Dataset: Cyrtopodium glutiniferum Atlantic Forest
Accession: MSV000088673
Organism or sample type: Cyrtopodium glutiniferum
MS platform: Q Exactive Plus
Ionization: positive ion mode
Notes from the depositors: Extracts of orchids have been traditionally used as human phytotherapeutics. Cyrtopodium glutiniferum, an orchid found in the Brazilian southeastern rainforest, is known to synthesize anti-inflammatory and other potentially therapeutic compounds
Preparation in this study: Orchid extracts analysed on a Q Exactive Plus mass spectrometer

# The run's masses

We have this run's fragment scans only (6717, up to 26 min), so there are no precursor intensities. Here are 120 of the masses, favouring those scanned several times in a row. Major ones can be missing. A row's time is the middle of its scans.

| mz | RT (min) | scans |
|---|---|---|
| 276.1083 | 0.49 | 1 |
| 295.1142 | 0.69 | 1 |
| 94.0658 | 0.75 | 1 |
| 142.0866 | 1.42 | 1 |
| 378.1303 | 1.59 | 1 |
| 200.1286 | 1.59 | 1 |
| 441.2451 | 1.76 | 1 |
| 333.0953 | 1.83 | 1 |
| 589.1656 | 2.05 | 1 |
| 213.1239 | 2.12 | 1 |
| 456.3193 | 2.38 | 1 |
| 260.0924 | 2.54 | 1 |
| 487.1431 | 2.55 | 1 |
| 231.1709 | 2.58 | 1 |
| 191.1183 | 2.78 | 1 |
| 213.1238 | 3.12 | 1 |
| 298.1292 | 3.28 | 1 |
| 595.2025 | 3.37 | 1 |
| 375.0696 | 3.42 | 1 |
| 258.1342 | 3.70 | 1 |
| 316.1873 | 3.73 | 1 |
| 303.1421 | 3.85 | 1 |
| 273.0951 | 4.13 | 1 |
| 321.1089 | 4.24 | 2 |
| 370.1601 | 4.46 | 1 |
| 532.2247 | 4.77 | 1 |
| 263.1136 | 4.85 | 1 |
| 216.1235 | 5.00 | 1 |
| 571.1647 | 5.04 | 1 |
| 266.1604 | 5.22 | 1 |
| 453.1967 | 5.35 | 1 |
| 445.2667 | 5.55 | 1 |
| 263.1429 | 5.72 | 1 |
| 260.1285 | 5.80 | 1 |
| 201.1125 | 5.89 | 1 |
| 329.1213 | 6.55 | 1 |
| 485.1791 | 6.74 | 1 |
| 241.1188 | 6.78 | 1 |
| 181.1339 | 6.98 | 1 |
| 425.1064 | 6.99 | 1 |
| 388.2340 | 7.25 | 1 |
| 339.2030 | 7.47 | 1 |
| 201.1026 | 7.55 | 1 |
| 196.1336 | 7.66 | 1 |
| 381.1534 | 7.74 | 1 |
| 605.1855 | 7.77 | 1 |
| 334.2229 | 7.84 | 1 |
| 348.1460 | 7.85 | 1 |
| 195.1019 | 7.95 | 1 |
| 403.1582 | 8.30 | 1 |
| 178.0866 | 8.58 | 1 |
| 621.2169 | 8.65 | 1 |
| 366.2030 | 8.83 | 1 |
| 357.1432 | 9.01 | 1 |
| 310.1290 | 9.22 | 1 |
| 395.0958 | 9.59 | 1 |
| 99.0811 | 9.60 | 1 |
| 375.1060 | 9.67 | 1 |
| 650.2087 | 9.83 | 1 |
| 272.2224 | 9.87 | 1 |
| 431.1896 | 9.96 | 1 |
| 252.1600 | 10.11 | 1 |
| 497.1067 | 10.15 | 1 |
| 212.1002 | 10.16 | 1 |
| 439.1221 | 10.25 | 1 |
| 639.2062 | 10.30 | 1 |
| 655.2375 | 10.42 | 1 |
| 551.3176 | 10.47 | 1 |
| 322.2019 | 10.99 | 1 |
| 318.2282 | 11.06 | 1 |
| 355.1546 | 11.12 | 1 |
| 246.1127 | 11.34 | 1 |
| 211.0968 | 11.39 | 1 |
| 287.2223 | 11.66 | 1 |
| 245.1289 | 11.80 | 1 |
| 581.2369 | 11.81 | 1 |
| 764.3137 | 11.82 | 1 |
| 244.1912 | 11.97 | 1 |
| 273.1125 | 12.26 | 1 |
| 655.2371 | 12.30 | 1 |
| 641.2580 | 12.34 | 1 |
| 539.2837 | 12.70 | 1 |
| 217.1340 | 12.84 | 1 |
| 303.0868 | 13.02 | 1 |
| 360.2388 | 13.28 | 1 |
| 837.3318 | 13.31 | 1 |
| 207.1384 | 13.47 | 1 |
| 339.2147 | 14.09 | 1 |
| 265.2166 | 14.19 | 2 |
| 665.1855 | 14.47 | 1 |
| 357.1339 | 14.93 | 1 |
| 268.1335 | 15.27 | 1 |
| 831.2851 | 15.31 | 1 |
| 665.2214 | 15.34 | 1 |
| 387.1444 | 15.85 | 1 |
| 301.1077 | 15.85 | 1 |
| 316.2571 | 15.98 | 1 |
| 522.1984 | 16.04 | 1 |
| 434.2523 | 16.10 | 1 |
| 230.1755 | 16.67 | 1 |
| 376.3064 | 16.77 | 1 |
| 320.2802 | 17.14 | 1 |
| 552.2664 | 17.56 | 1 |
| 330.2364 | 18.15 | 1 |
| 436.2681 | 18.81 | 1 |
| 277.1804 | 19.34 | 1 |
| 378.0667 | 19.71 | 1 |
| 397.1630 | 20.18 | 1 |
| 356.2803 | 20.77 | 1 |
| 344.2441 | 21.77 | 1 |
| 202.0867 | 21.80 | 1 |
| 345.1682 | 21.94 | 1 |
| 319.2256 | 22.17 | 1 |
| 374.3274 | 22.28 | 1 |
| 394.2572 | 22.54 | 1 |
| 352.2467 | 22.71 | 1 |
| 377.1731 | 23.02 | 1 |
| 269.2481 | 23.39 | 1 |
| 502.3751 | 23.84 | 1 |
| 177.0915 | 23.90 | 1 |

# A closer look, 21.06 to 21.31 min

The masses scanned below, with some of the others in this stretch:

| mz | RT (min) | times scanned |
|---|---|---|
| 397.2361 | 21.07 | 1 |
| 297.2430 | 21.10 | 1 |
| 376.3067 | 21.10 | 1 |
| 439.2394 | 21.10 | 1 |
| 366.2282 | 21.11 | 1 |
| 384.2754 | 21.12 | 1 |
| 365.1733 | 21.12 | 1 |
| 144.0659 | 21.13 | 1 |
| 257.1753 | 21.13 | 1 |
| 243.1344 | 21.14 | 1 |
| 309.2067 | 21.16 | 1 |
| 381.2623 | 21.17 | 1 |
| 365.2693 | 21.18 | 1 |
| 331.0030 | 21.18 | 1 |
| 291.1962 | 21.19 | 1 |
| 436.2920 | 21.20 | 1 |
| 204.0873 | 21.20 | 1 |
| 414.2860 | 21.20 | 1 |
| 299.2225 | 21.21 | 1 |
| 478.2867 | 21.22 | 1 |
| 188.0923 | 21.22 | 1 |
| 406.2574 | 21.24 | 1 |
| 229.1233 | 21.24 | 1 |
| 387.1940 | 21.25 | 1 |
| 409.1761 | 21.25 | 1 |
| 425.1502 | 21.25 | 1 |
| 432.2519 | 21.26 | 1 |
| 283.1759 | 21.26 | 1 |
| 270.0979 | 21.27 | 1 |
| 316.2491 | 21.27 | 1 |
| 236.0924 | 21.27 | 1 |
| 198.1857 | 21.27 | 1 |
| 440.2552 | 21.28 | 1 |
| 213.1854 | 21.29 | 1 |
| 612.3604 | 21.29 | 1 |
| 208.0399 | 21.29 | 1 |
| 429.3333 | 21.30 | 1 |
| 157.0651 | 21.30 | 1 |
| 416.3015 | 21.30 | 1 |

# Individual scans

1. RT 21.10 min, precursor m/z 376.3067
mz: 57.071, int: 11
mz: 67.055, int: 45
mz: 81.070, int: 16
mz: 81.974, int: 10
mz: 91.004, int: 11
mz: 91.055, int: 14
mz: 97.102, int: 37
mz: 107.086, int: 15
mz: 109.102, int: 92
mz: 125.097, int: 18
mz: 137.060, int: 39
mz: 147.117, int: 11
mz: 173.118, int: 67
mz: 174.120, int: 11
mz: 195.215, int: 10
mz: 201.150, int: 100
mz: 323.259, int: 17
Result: Ion C20H42NO5+, likely [M+NH4]+ of C20H38O5; structure open. (p = 0.83).
Peaks: 201.150 C11H21O3+ (C9H21NO2 lost) | 173.118 C9H17O3+ | 137.060 C8H9O2+ | 125.097 C8H13O+ | 109.102 C8H13+ | 107.086 C8H11+ | 97.102 C7H13+ | 91.055 C7H7+ | 91.004 C2H3O4+ | 81.070 C6H9+ | 67.055 C5H7+ | 57.071 C4H9+

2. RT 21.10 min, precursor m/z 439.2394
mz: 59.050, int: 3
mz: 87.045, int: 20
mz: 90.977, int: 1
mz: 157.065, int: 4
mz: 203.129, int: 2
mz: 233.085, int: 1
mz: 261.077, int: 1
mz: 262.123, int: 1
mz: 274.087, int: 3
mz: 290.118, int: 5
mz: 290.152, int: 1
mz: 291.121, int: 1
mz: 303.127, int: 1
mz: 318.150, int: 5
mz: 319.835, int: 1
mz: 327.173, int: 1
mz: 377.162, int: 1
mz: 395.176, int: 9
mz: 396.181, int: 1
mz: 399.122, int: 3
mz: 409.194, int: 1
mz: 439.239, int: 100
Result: Tentative composition C29H31N2O2+. (p = 0.69).
Peaks: 439.239 C29H31N2O2+ (precursor) | 409.194 C27H25N2O2+ (C2H6 lost) | 318.150 C21H20NO2+ (C8H11N lost) | 290.118 C19H16NO2+ (C10H15N lost) | 274.087 C18H12NO2+ (C11H19N lost) | 157.065 C11H9O+ | 87.045 C4H7O2+ | 59.050 C3H7O+

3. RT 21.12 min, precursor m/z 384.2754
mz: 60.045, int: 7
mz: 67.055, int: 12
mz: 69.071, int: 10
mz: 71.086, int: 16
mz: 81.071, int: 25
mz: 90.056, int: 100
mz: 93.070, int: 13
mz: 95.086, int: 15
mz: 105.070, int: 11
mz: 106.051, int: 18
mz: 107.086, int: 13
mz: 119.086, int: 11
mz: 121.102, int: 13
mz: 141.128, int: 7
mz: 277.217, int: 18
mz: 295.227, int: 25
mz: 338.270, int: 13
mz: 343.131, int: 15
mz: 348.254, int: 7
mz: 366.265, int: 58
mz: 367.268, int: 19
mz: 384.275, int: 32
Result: Ion C21H38NO5+, likely [M+H]+ of C21H37NO5; structure open. (p = 0.89). Likely class: Carboxylic acids and derivatives.
Peaks: 384.275 C21H38NO5+ (precursor) | 338.270 C20H36NO3+ (CH2O2 lost) | 277.217 C18H29O2+ (C3H9NO3 lost) | 141.128 C9H17O+ | 121.102 C9H13+ | 119.086 C9H11+ | 107.086 C8H11+ | 106.051 C3H8NO3+ | 105.070 C8H9+ | 95.086 C7H11+ | 93.070 C7H9+ | 90.056 C3H8NO2+ | 81.071 C6H9+ | 71.086 C5H11+ | 69.071 C5H9+ | 67.055 C5H7+ | 60.045 C2H6NO+

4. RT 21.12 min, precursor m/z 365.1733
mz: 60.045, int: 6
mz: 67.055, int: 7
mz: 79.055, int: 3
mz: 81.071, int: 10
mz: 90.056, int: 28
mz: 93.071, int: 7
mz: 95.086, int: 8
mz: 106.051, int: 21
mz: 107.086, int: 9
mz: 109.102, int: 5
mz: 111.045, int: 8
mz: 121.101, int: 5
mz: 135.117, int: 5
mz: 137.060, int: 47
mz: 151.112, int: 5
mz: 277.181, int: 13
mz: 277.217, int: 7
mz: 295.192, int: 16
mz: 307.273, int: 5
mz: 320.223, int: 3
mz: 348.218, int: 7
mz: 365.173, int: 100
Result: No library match. No confident formula. Fragments with one fitting formula: 135.117 C10H15+, 121.101 C9H13+, 111.045 C6H7O2+, 109.102 C8H13+, 107.086 C8H11+, 106.051 C3H8NO3+, 95.086 C7H11+, 93.071 C7H9+, 90.056 C3H8NO2+, 81.071 C6H9+, 79.055 C6H7+, 67.055 C5H7+, 60.045 C2H6NO+.

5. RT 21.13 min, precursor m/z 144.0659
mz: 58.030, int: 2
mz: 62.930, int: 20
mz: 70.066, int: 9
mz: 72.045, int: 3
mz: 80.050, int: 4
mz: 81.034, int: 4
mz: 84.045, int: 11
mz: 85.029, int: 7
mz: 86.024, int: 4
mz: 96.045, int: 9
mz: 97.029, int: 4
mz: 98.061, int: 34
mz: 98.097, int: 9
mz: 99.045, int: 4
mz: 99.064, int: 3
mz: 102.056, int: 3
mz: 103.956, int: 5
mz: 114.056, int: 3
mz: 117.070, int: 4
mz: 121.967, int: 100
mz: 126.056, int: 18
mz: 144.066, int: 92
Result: Composition C6H10NO3+; not identified further.

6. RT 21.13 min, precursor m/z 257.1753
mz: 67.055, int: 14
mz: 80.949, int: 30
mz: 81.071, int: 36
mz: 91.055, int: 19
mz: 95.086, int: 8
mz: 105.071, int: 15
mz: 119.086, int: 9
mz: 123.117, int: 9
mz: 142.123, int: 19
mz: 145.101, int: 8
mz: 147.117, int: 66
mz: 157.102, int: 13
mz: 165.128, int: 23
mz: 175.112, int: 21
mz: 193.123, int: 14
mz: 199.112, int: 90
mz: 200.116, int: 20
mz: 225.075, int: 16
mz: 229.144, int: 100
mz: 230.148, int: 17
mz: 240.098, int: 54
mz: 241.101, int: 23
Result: Ion C14H25O4+, likely [M+H]+ of C14H24O4; structure open. (p = 0.87).
Peaks: 229.144 C12H21O4+ (C2H4 lost) | 193.123 C12H17O2+ | 175.112 C12H15O+ | 165.128 C11H17O+ (C3H8O3 lost) | 157.102 C12H13+ | 147.117 C11H15+ | 145.101 C11H13+ | 123.117 C9H15+ (C5H10O4 lost) | 119.086 C9H11+ | 105.071 C8H9+ | 95.086 C7H11+ (C7H14O4 lost) | 91.055 C7H7+ | 81.071 C6H9+ (C8H16O4 lost) | 67.055 C5H7+ (C9H18O4 lost)

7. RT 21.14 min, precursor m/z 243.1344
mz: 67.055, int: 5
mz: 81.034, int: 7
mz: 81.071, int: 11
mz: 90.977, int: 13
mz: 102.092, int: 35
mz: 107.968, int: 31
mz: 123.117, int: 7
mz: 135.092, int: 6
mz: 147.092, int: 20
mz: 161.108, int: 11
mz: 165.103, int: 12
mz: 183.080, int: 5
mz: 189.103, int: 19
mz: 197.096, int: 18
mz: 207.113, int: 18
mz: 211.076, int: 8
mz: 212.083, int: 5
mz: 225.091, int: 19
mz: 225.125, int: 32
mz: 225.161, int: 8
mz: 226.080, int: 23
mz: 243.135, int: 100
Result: Tentative composition C11H19N2O4+. (p = 0.60).
Peaks: 243.135 C11H19N2O4+ (precursor) | 225.125 C11H17N2O3+ (H2O lost) | 207.113 C11H15N2O2+ (2 H2O lost) | 189.103 C11H13N2O+ (3 H2O lost) | 165.103 C9H13N2O+ (C2H6O3 lost) | 161.108 C10H13N2+ | 147.092 C9H11N2+ | 135.092 C8H11N2+ (C3H8O4 lost) | 123.117 C9H15+ (C2H4N2O4 lost) | 102.092 C5H12NO+ (C6H7NO3 lost) | 81.071 C6H9+ (C5H10N2O4 lost) | 81.034 C5H5O+ (C6H14N2O3 lost) | 67.055 C5H7+ (C6H12N2O4 lost)

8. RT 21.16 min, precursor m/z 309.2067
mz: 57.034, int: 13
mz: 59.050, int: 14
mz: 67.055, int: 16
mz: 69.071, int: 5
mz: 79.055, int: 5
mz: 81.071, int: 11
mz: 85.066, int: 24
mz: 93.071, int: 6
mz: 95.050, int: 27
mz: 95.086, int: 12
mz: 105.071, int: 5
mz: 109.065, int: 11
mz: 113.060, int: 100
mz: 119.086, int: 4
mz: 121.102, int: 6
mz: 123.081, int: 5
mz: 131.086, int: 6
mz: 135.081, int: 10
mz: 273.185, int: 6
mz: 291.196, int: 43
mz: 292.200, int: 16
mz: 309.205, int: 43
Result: Composition C18H29O4+; not identified further. (p = 0.97).
Peaks: 309.205 C18H29O4+ (precursor) | 291.196 C18H27O3+ (H2O lost) | 135.081 C9H11O+ (C9H18O3 lost) | 131.086 C10H11+ (C8H18O4 lost) | 123.081 C8H11O+ (C10H18O3 lost) | 121.102 C9H13+ (C9H16O4 lost) | 113.060 C6H9O2+ (C12H20O2 lost) | 109.065 C7H9O+ | 105.071 C8H9+ | 95.086 C7H11+ | 95.050 C6H7O+ | 93.071 C7H9+ | 85.066 C5H9O+ | 81.071 C6H9+ | 79.055 C6H7+ | 69.071 C5H9+ | 67.055 C5H7+ | 59.050 C3H7O+ | 57.034 C3H5O+

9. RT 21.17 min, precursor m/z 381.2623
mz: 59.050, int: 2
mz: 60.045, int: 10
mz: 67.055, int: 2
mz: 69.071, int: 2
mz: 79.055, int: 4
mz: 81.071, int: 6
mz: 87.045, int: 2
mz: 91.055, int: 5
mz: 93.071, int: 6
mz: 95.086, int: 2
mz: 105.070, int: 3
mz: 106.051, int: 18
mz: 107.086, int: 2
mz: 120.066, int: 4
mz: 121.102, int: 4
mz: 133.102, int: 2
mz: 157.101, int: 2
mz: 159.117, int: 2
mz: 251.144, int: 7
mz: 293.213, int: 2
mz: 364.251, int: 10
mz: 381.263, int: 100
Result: Appears at about the same time as scan 1, and together they fit one molecule, C20H38O5, as [M+NH4]+ there and [M+Na]+ here. The ion is then C20H38NaO5+.

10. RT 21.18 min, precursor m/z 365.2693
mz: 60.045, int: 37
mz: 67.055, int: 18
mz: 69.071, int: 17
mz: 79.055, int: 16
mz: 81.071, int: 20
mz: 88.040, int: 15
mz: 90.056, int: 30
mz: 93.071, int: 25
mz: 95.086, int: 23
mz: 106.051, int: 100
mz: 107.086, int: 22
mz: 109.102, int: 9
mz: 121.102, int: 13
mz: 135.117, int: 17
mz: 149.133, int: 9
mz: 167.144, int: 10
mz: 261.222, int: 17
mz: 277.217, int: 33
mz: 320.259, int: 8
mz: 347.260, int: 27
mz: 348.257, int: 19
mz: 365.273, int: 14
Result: Tentative composition C22H37O4+. (p = 0.79).
Peaks: 365.273 C22H37O4+ (precursor) | 347.260 C22H35O3+ (H2O lost) | 277.217 C18H29O2+ (C4H8O2 lost) | 167.144 C11H19O+ (C11H18O3 lost) | 149.133 C11H17+ | 135.117 C10H15+ | 121.102 C9H13+ | 109.102 C8H13+ | 107.086 C8H11+ | 95.086 C7H11+ | 93.071 C7H9+ | 81.071 C6H9+ | 79.055 C6H7+ | 69.071 C5H9+ | 67.055 C5H7+

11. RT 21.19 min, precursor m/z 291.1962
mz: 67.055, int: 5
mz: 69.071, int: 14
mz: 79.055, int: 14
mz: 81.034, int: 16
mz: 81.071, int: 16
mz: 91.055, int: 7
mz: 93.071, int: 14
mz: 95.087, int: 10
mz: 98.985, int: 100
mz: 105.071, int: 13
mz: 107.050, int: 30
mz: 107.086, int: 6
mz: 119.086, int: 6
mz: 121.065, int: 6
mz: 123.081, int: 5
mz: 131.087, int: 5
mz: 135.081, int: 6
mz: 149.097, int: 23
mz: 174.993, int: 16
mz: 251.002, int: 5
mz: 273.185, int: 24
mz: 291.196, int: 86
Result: Composition C18H27O3+; not identified further. (p = 1.00).
Peaks: 291.196 C18H27O3+ (precursor) | 149.097 C10H13O+ (C8H14O2 lost) | 135.081 C9H11O+ (C9H16O2 lost) | 131.087 C10H11+ (C8H16O3 lost) | 123.081 C8H11O+ (C10H16O2 lost) | 121.065 C8H9O+ (C10H18O2 lost) | 119.086 C9H11+ (C9H16O3 lost) | 107.086 C8H11+ (C10H16O3 lost) | 107.050 C7H7O+ (C11H20O2 lost) | 105.071 C8H9+ (C10H18O3 lost) | 95.087 C7H11+ (C11H16O3 lost) | 93.071 C7H9+ (C11H18O3 lost) | 91.055 C7H7+ | 81.071 C6H9+ | 81.034 C5H5O+ | 79.055 C6H7+ | 69.071 C5H9+ | 67.055 C5H7+

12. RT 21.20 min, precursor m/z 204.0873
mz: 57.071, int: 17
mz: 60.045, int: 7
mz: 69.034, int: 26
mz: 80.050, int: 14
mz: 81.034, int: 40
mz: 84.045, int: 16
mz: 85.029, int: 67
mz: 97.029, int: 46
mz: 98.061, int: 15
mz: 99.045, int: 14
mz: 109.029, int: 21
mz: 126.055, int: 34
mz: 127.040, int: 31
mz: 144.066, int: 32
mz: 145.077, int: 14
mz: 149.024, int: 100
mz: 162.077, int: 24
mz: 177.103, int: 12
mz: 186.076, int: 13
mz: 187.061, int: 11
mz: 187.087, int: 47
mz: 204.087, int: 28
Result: Composition C8H14NO5+; not identified further. (p = 0.99).
Peaks: 204.087 C8H14NO5+ (precursor) | 187.061 C8H11O5+ (NH3 lost) | 186.076 C8H12NO4+ (H2O lost) | 162.077 C6H12NO4+ (C2H2O lost) | 144.066 C6H10NO3+ (C2H4O2 lost) | 127.040 C6H7O3+ (C2H7NO2 lost) | 126.055 C6H8NO2+ (C2H6O3 lost) | 109.029 C6H5O2+ | 99.045 C5H7O2+ (C3H7NO3 lost) | 98.061 C5H8NO+ (C3H6O4 lost) | 97.029 C5H5O2+ (C3H9NO3 lost) | 85.029 C4H5O2+ (C4H9NO3 lost) | 84.045 C4H6NO+ (C4H8O4 lost) | 81.034 C5H5O+ (C3H9NO4 lost) | 80.050 C5H6N+ (C3H8O5 lost) | 69.034 C4H5O+ (C4H9NO4 lost) | 60.045 C2H6NO+ (C6H8O4 lost) | 57.071 C4H9+ (C4H5NO5 lost)

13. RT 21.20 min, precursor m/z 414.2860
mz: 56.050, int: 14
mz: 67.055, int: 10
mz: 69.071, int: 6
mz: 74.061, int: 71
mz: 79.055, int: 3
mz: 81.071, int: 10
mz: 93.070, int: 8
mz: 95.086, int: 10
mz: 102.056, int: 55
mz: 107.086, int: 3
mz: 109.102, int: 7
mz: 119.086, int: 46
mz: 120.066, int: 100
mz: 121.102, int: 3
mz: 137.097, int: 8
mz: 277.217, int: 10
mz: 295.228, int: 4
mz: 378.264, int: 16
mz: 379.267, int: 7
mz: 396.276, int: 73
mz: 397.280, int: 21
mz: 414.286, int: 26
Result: Ion C22H40NO6+, likely [M+H]+ of C22H39NO6; structure open. (p = 0.87).
Peaks: 414.286 C22H40NO6+ (precursor) | 396.276 C22H38NO5+ (H2O lost) | 277.217 C18H29O2+ (C4H11NO4 lost) | 137.097 C9H13O+ | 120.066 C4H10NO3+ | 119.086 C9H11+ | 109.102 C8H13+ | 102.056 C4H8NO2+ | 95.086 C7H11+ | 93.070 C7H9+ | 81.071 C6H9+ | 74.061 C3H8NO+ | 69.071 C5H9+ | 67.055 C5H7+ | 56.050 C3H6N+

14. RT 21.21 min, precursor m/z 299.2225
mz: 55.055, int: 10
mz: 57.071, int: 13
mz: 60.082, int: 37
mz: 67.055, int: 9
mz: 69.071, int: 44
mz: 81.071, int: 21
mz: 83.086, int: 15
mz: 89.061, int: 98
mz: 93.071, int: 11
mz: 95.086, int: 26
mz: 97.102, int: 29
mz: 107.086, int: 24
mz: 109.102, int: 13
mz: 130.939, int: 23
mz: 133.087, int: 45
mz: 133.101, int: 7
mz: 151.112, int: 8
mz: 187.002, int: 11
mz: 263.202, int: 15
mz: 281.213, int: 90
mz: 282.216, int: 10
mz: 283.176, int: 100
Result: Ion C17H31O4+, likely [M+H]+ of C17H30O4; structure open. (p = 0.88).
Peaks: 281.213 C17H29O3+ (H2O lost) | 263.202 C17H27O2+ (2 H2O lost) | 151.112 C10H15O+ (C7H16O3 lost) | 133.101 C10H13+ | 109.102 C8H13+ (C9H18O4 lost) | 107.086 C8H11+ (C9H20O4 lost) | 97.102 C7H13+ | 95.086 C7H11+ | 93.071 C7H9+ | 83.086 C6H11+ | 81.071 C6H9+ | 69.071 C5H9+ | 67.055 C5H7+ | 57.071 C4H9+ | 55.055 C4H7+

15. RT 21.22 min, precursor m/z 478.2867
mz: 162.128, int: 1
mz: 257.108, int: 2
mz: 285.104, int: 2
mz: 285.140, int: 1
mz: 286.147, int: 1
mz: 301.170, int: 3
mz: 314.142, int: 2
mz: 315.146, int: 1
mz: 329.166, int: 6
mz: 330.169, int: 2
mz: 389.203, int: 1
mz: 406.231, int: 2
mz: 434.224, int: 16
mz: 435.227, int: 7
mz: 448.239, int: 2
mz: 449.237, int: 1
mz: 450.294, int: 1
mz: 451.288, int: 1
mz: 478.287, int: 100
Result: Ion C32H36N3O+, likely [M+H]+ of C32H35N3O; structure open.

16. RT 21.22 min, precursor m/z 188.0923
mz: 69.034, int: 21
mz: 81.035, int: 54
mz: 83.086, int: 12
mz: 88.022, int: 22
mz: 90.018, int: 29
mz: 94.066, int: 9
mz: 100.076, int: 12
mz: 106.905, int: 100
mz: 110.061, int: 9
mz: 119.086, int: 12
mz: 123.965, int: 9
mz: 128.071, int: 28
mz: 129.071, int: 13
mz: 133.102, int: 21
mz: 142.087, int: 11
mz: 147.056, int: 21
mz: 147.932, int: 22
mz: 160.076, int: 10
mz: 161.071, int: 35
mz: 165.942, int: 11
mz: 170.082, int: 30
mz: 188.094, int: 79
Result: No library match. No confident formula. Precursor loses H2O to 170.082, CH2O2 to 142.087, C2H4O2 to 128.071. Fragments with one fitting formula: 170.082 C8H12NO3+, 142.087 C7H12NO2+, 128.071 C6H10NO2+, 119.086 C9H11+, 110.061 C6H8NO+, 100.076 C5H10NO+, 94.066 C6H8N+, 83.086 C6H11+.

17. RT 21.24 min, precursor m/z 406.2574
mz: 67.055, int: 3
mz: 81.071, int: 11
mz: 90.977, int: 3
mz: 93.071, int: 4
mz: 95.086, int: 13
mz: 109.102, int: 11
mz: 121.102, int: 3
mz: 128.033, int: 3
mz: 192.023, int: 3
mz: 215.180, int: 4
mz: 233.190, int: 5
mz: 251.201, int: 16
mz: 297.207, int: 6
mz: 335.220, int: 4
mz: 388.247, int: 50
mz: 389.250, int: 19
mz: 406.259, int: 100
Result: Ion C21H37NNaO5+, likely [M+Na]+ of C21H37NO5; structure open. (p = 0.90).
Peaks: 406.259 C21H37NNaO5+ (precursor) | 388.247 C21H35NNaO4+ (H2O lost) | 297.207 C17H29O4+ (C4H8NNaO lost) | 233.190 C14H26NaO+ (C7H11NO4 lost) | 128.033 C3H7NNaO3+ | 121.102 C9H13+ | 109.102 C8H13+ | 95.086 C7H11+ | 93.071 C7H9+ | 81.071 C6H9+ | 67.055 C5H7+

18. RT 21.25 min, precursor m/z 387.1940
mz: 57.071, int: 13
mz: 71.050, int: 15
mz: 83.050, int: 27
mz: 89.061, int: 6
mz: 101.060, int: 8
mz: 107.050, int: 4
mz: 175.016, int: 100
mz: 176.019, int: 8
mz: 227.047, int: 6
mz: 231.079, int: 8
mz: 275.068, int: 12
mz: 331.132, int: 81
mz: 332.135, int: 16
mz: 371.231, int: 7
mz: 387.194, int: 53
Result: Tentative composition C21H27N2O5+. (p = 0.75).
Peaks: 387.194 C21H27N2O5+ (precursor) | 331.132 C17H19N2O5+ (C4H8 lost) | 275.068 C13H11N2O5+ (C8H16 lost) | 227.047 C12H7N2O3+ (C9H20O2 lost) | 107.050 C7H7O+ | 101.060 C5H9O2+ | 83.050 C5H7O+ | 71.050 C4H7O+ | 57.071 C4H9+

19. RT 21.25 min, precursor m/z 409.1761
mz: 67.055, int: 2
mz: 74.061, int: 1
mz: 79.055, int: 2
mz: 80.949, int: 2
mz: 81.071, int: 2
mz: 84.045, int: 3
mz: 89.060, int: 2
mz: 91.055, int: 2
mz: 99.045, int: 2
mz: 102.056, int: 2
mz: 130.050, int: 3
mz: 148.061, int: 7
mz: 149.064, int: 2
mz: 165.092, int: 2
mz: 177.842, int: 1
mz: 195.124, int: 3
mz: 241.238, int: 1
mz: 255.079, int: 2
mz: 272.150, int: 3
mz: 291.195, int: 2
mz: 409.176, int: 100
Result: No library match. No confident formula. Fragments with one fitting formula: 130.050 C5H8NO3+, 102.056 C4H8NO2+, 99.045 C5H7O2+, 91.055 C7H7+, 89.060 C4H9O2+, 84.045 C4H6NO+, 81.071 C6H9+, 79.055 C6H7+. Often a marker: 91.055 (benzyl or tropylium), 89.060 (polyethylene glycol unit), 84.045 (glutamate or glutamine fragment); isomers are possible.

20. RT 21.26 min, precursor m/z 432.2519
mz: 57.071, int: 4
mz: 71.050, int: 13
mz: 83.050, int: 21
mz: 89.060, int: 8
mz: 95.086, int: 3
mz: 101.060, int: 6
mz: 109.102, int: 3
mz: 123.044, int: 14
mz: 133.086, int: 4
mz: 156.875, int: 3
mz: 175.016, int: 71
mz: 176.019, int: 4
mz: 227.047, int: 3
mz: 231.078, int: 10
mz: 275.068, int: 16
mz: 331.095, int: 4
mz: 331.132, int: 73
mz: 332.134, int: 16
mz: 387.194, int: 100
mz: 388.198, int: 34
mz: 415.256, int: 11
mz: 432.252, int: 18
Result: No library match. No confident formula. Precursor loses C2H7N to 387.194. Fragments with one fitting formula: 101.060 C5H9O2+, 89.060 C4H9O2+, 83.050 C5H7O+, 71.050 C4H7O+.

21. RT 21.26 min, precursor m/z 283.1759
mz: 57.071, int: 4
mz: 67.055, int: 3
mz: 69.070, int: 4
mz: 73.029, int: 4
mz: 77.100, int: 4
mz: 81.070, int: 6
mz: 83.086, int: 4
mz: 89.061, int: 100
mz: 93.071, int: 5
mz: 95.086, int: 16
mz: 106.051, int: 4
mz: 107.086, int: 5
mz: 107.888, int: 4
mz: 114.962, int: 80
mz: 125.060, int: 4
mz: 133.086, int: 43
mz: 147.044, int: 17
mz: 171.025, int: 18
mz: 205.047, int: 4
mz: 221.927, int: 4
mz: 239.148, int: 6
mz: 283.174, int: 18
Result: [M+H]+ of C12H26O7; a weak lead is Hexaethylene glycol, OCCOCCOCCOCCOCCOCCO or something close to it. (p = 0.65). Likely class: Organooxygen compounds.
Peaks: 283.174 C12H27O7+ (precursor) | 133.086 C6H13O3+ (C6H14O4 lost) | 107.086 C8H11+ | 95.086 C7H11+ | 93.071 C7H9+ | 89.061 C4H9O2+ (C8H18O5 lost) | 81.070 C6H9+ | 73.029 C3H5O2+ | 69.070 C5H9+
Structure candidates for C12H26O7 [M+H]+, most likely first: Hexaethylene glycol, OCCOCCOCCOCCOCCOCCO: 43% | not listed: 57%

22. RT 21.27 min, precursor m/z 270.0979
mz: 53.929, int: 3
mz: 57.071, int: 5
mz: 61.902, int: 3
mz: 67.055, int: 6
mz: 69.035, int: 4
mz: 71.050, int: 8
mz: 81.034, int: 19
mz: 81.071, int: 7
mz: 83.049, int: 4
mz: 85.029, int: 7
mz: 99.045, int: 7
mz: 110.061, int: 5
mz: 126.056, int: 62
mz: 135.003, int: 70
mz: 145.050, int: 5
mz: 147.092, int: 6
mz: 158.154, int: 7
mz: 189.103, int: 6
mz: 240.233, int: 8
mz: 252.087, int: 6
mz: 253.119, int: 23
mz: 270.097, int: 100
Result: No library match. No confident formula. Fragments with one fitting formula: 147.092 C9H11N2+, 126.056 C6H8NO2+, 110.061 C6H8NO+, 99.045 C5H7O2+, 85.029 C4H5O2+, 81.071 C6H9+, 81.034 C5H5O+, 71.050 C4H7O+, 67.055 C5H7+.

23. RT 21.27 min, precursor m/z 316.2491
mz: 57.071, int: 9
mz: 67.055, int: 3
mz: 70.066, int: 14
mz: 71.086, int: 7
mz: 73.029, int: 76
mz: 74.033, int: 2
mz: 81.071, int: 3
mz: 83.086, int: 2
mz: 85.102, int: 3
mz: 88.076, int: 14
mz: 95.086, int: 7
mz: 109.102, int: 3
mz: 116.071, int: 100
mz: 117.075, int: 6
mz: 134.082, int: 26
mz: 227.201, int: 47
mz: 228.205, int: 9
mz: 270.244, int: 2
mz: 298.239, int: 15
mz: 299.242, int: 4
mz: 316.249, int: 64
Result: Composition C17H34NO4+; not identified further. (p = 1.00). Likely class: Fatty Acyls.
Peaks: 316.249 C17H34NO4+ (precursor) | 298.239 C17H32NO3+ (H2O lost) | 227.201 C14H27O2+ (C3H7NO2 lost) | 134.082 C5H12NO3+ (C12H22O lost) | 116.071 C5H10NO2+ | 95.086 C7H11+ | 88.076 C4H10NO+ | 73.029 C3H5O2+ | 71.086 C5H11+ | 70.066 C4H8N+ | 57.071 C4H9+

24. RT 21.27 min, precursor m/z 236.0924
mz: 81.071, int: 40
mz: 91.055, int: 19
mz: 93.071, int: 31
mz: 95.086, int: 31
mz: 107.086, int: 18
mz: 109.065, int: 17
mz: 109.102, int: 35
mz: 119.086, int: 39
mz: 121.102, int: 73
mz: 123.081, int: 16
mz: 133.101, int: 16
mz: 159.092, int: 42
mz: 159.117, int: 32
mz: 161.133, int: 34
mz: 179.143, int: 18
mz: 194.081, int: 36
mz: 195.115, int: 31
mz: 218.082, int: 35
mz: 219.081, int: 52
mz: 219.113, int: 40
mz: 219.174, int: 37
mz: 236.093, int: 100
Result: Composition C12H14NO4+; not identified further. This scan alone may not settle the call. (p = 0.97).
Peaks: 236.093 C12H14NO4+ (precursor) | 218.082 C12H12NO3+ (H2O lost) | 194.081 C10H12NO3+ (C2H2O lost) | 133.101 C10H13+ (C2HNO4 lost) | 123.081 C8H11O+ (C4H3NO3 lost) | 121.102 C9H13+ (C3HNO4 lost) | 119.086 C9H11+ (C3H3NO4 lost) | 109.065 C7H9O+ (C5H5NO3 lost) | 107.086 C8H11+ (C4H3NO4 lost) | 95.086 C7H11+ (C5H3NO4 lost) | 93.071 C7H9+ (C5H5NO4 lost) | 91.055 C7H7+ (C5H7NO4 lost) | 81.071 C6H9+ (C6H5NO4 lost)

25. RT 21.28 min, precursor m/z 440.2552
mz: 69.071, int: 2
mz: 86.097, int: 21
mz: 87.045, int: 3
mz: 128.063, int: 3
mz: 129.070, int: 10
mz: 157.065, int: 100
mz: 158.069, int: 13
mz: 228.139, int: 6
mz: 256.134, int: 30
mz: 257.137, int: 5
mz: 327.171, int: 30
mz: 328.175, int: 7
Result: Tentative composition C25H34N3O4+. (p = 0.71).
Peaks: 256.134 C16H18NO2+ (C9H16N2O2 lost) | 228.139 C15H18NO+ | 157.065 C11H9O+ | 129.070 C10H9+ | 86.097 C5H12N+

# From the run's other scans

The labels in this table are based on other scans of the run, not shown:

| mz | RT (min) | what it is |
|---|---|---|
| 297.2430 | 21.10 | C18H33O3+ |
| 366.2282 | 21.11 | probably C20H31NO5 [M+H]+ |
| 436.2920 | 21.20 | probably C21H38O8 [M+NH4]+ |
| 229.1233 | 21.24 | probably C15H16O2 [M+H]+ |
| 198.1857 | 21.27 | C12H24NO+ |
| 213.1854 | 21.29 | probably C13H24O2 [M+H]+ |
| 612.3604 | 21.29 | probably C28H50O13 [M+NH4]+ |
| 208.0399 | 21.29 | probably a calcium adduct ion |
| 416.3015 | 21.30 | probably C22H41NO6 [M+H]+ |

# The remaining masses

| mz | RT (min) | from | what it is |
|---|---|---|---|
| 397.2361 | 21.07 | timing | probably [M+K]+ of the molecule that gives 376.3067 (C20H38O5) |
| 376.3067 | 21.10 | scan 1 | probably C20H38O5 [M+NH4]+ |
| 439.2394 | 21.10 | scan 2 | tentatively C29H31N2O2+ |
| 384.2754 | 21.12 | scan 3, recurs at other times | probably C21H37NO5 [M+H]+ (perhaps background, or a peak's tail) |
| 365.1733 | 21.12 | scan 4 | no label |
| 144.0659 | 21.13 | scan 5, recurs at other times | probably C6H10NO3+ (perhaps background, or a peak's tail) |
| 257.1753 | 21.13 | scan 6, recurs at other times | probably C14H24O4 [M+H]+ (perhaps background, or a peak's tail) |
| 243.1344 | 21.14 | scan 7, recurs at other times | tentatively C11H19N2O4+ (perhaps background, or a peak's tail) |
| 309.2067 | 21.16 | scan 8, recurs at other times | C18H29O4+ (perhaps background, or a peak's tail) |
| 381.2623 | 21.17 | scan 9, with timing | probably [M+Na]+ of the molecule that gives 376.3067 (C20H38O5) |
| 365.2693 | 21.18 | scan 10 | tentatively C22H37O4+ |
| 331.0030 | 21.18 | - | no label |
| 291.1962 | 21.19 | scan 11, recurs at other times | C18H27O3+ (perhaps background, or a peak's tail) |
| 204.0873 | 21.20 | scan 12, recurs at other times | C8H14NO5+ (perhaps background, or a peak's tail) |
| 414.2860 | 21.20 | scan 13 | probably C22H39NO6 [M+H]+ |
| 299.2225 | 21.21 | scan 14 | probably C17H30O4 [M+H]+ |
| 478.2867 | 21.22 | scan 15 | probably C32H35N3O [M+H]+ |
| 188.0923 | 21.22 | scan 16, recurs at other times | no label (perhaps background, or a peak's tail) |
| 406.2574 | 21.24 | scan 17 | probably C21H37NO5 [M+Na]+ |
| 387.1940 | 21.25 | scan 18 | tentatively C21H27N2O5+ |
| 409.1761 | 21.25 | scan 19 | no label |
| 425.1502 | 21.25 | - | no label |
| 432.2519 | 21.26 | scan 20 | no label |
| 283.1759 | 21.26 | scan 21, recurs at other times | tentatively Hexaethylene glycol or an isomer, C12H26O7 [M+H]+, usually a lab contaminant (perhaps background, or a peak's tail) |
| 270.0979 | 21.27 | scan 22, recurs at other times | no label (perhaps background, or a peak's tail) |
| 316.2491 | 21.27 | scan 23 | C17H34NO4+ |
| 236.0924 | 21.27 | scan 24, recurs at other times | probably C12H14NO4+ (perhaps background, or a peak's tail) |
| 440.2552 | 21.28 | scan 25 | tentatively C25H34N3O4+ |
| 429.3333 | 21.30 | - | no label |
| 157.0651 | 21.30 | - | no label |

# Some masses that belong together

- At 21.10 min, 3 masses probably come from one molecule, C20H38O5: 376.3067 [M+NH4]+, 381.2623 [M+Na]+ and 397.2361 [M+K]+.